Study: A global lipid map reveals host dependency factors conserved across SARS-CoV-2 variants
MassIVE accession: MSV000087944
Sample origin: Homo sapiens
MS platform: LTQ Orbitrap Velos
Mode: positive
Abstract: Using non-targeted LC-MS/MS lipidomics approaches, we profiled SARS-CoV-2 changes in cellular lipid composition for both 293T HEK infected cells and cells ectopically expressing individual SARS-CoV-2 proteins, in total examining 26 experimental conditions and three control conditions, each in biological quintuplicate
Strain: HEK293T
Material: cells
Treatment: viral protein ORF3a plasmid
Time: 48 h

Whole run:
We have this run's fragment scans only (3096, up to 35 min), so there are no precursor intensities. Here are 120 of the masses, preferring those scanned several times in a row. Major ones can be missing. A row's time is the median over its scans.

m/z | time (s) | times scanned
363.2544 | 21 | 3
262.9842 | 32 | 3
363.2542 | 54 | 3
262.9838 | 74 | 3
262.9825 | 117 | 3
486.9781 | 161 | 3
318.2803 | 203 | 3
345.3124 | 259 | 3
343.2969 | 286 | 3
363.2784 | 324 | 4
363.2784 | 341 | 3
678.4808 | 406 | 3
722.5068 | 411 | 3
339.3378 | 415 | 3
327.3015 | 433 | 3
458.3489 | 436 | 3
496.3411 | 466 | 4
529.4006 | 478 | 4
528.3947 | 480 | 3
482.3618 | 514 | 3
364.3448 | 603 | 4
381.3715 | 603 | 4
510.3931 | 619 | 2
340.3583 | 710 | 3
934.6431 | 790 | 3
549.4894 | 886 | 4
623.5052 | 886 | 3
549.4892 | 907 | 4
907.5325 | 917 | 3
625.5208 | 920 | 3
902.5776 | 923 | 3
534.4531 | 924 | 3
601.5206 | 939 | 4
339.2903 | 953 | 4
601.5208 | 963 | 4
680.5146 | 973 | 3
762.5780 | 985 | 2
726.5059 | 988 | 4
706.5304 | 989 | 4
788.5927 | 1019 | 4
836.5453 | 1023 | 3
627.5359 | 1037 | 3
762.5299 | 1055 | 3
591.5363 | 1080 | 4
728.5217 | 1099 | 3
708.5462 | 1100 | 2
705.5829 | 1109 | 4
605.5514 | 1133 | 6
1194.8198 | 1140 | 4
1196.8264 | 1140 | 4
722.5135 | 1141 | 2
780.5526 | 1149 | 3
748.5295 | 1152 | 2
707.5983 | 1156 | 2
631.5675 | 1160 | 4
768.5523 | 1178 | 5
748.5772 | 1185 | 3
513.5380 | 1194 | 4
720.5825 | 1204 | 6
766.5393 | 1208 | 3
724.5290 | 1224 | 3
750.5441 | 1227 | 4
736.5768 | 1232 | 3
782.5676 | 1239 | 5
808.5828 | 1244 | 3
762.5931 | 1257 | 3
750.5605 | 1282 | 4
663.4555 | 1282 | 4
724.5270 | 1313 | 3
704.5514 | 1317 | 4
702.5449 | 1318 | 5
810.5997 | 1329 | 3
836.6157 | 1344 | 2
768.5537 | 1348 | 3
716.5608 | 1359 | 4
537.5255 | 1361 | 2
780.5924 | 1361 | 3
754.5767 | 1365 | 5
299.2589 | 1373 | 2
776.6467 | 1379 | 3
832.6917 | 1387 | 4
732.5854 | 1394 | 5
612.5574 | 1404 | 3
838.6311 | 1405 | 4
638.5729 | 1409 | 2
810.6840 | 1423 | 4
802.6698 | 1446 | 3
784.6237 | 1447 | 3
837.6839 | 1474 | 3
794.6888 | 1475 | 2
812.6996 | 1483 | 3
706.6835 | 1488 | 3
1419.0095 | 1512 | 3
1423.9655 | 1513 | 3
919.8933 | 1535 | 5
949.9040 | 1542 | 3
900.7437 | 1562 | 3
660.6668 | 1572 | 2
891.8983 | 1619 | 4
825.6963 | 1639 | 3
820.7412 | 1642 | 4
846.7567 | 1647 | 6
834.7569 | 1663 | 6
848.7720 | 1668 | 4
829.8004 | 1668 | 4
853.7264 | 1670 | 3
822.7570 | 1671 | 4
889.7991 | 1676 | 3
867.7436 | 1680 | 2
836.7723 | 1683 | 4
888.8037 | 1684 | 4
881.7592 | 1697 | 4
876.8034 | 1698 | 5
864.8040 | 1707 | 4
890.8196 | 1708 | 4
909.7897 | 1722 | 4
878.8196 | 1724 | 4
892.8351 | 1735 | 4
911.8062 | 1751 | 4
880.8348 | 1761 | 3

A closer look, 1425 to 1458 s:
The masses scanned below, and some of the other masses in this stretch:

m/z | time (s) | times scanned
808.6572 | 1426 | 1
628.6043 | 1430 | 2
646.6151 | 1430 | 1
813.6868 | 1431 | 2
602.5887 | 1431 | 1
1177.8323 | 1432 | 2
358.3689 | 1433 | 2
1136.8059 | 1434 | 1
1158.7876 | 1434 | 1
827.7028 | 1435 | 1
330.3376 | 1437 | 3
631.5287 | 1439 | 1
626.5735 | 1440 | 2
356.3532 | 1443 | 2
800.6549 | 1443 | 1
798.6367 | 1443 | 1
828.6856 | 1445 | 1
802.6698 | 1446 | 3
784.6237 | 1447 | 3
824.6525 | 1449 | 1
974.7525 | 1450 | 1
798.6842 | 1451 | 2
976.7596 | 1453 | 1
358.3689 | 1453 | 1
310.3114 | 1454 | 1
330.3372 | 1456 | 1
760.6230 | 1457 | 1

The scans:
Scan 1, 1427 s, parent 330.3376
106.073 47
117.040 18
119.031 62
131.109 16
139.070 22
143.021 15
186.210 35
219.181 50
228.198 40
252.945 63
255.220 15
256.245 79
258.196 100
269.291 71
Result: Best ion formula, uncertain: C20H44NO2+. Some main peaks are unassigned, so the spectrum may be mixed.

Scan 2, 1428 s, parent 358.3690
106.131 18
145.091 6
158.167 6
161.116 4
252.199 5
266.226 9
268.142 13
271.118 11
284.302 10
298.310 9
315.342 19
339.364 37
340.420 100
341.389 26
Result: Best ion formula, uncertain: C22H48NO2+.

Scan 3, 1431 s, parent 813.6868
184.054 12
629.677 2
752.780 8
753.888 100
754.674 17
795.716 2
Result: Best ion formula, uncertain: C47H94N2O6P+. This scan alone may not settle the call. Some main peaks are unassigned, so the spectrum may be mixed.

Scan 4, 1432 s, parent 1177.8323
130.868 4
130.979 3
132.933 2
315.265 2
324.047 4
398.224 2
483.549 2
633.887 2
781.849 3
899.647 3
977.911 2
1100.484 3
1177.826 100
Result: Best ion formula, uncertain: C62H117N2O18+. This ion alone may not settle the call.

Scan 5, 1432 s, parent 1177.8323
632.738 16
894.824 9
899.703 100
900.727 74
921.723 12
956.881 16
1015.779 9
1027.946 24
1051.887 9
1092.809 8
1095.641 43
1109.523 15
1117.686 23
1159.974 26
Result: Best ion formula, uncertain: C62H117N2O18+. This ion alone may not settle the call.

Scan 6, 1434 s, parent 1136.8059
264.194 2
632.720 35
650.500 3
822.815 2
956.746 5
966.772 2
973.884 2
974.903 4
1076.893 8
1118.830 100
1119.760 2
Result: Best ion formula, uncertain: C60H114NO18+. This scan alone may not settle the call. Some main peaks are unassigned, so the spectrum may be mixed.

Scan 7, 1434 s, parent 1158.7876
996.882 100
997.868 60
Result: Best ion formula, uncertain: C60H113NNaO18+. This ion alone may not settle the call.

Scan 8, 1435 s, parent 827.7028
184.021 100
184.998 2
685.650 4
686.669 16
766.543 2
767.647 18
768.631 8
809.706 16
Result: Best ion formula, uncertain: C48H96N2O6P+. This scan alone may not settle the call. Some main peaks are unassigned, so the spectrum may be mixed.

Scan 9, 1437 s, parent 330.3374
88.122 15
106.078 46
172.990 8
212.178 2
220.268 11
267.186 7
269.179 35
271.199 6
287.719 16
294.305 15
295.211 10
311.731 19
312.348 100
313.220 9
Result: Best ion formula, uncertain: C20H44NO2+. Some main peaks are unassigned, so the spectrum may be mixed.

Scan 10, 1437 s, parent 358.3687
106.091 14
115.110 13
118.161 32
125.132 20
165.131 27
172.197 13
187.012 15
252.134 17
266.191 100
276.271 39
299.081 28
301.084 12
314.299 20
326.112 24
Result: Best ion formula, uncertain: C22H48NO2+. Some main peaks are unassigned, so the spectrum may be mixed.

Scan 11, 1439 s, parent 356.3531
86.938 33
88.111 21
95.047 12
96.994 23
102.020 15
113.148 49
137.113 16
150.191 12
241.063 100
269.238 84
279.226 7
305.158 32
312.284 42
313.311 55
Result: Ion formula C22H46NO2+; adduct and structure open. Some main peaks are unassigned, so the spectrum may be mixed.

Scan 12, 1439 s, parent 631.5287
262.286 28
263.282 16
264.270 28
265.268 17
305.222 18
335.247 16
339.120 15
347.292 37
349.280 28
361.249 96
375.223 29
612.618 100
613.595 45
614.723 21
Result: Best ion formula, uncertain: C38H72NaO5+. This ion alone may not settle the call.

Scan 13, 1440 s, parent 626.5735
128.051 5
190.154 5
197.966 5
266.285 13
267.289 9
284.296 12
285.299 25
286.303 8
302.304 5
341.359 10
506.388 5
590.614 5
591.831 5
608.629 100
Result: Best ion formula, uncertain: C38H76NO5+. Some main peaks are unassigned, so the spectrum may be mixed.

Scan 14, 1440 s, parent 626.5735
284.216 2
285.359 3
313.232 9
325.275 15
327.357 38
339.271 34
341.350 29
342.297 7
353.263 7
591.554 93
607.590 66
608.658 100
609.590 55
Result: Best ion formula, uncertain: C38H76NO5+. This scan alone may not settle the call. Some main peaks are unassigned, so the spectrum may be mixed.

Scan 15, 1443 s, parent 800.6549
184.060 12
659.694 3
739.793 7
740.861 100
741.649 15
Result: Best ion formula, uncertain: C46H91NO7P+. This scan alone may not settle the call. Some main peaks are unassigned, so the spectrum may be mixed.

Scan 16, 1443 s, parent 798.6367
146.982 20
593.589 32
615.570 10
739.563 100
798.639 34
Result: Likely the lipid PC O-36:0 (C44H90NO7P, [M+Na]+). Confidence 0.76.
Assigned peaks: 798.639: C44H90NNaO7P+ precursor; 739.563: C41H81NaO7P+ (loss of C3H9N); 615.570: C39H76NaO3+ (loss of C5H14NO4P); 593.589: C39H77O3+; 146.982: C2H5NaO4P+

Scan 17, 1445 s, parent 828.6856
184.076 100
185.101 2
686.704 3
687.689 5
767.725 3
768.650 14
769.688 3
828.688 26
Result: Likely formula C48H94NO7P ([M+H]+, ion C48H95NO7P+). Confidence 0.82.
Assigned peaks: 828.688: C48H95NO7P+ precursor; 184.076: C12H10NO+

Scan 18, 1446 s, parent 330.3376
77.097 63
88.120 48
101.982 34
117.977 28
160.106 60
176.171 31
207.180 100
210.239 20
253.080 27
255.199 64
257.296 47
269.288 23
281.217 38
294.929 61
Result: Best ion formula, uncertain: C20H44NO2+. Some main peaks are unassigned, so the spectrum may be mixed.

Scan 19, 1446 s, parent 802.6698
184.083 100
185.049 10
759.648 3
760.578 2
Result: Ion formula C46H93NO7P+; adduct and structure open. This scan alone may not settle the call.

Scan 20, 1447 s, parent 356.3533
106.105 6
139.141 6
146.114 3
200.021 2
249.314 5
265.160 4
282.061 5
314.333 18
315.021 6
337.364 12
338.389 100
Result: Ion formula C22H46NO2+; adduct and structure open. Some main peaks are unassigned, so the spectrum may be mixed.

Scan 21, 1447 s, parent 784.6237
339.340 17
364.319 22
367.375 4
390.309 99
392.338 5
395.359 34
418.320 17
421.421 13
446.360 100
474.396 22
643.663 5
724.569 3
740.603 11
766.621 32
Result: Best ion formula, uncertain: C45H87NO7P+. This scan alone may not settle the call.

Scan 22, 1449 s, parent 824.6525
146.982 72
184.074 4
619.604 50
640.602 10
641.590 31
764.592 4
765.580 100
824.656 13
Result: Best ion formula, uncertain: C46H92NNaO7P+. Confidence 0.64.
Assigned peaks: 824.656: C46H92NNaO7P+ precursor; 765.580: C43H83NaO7P+ (loss of C3H9N); 641.590: C43H77O3+; 640.602: C41H79NNaO2+ (loss of C5H13O5P); 619.604: C41H79O3+; 146.982: C2H5NaO4P+

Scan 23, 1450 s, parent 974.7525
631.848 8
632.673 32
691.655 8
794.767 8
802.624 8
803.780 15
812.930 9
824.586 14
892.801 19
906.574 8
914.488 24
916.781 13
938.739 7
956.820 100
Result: Best ion formula, uncertain: C54H104NO13+. This scan alone may not settle the call. Some main peaks are unassigned, so the spectrum may be mixed.

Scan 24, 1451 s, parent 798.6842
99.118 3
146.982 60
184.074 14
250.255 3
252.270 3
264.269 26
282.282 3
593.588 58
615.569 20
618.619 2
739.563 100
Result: Best ion formula, uncertain: C47H92NO8+. This scan alone may not settle the call.

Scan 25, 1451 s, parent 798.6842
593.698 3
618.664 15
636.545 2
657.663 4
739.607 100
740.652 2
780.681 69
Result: Best ion formula, uncertain: C47H92NO8+. This scan alone may not settle the call.

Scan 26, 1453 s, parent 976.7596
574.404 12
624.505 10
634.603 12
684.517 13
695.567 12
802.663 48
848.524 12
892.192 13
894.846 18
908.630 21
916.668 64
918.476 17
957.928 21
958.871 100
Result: Best ion formula, uncertain: C54H104NO13+. The selected precursor is its M+2 isotope peak.

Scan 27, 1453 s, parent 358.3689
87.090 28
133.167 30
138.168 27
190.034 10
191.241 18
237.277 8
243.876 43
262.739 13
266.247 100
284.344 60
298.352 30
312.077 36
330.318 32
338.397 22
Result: Best ion formula, uncertain: C22H48NO2+.

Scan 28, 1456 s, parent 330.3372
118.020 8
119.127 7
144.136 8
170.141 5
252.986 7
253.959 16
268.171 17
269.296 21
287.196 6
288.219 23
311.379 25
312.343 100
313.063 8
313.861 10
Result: Best ion formula, uncertain: C20H44NO2+. Some main peaks are unassigned, so the spectrum may be mixed.

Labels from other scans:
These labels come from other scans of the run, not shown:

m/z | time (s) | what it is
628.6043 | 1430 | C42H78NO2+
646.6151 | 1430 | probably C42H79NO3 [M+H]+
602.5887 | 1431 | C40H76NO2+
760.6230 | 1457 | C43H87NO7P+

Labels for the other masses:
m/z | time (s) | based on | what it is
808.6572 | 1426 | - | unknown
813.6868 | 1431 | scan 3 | tentatively C47H94N2O6P+ (the spectrum may be mixed)
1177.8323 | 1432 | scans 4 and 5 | tentatively C62H117N2O18+
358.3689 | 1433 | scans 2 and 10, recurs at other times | tentatively C22H48NO2+ (perhaps background, or a peak's tail)
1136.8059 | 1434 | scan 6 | tentatively C60H114NO18+ (the spectrum may be mixed)
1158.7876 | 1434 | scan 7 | tentatively C60H113NNaO18+
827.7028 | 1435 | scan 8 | tentatively C48H96N2O6P+ (the spectrum may be mixed)
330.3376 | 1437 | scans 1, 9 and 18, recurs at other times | tentatively C20H44NO2+ (the spectrum may be mixed) (perhaps background, or a peak's tail)
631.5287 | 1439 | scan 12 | tentatively C38H72NaO5+
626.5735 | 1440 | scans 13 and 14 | tentatively C38H76NO5+ (the spectrum may be mixed)
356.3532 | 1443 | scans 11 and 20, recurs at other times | probably C22H46NO2+ (the spectrum may be mixed) (perhaps background, or a peak's tail)
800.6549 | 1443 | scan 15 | tentatively C46H91NO7P+ (the spectrum may be mixed)
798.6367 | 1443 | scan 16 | likely PC O-36:0, C44H90NO7P [M+Na]+
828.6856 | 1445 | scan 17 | probably C48H94NO7P [M+H]+
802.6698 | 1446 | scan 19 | probably C46H93NO7P+
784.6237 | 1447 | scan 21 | tentatively C45H87NO7P+
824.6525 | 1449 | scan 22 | tentatively C46H92NNaO7P+
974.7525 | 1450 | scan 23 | tentatively C54H104NO13+ (the spectrum may be mixed)
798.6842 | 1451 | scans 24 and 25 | tentatively C47H92NO8+
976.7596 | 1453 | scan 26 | perhaps an isotope peak of C54H104NO13+
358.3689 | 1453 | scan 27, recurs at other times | tentatively C22H48NO2+ (perhaps background, or a peak's tail)
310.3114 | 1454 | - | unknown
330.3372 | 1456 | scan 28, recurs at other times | tentatively C20H44NO2+ (the spectrum may be mixed) (perhaps background, or a peak's tail)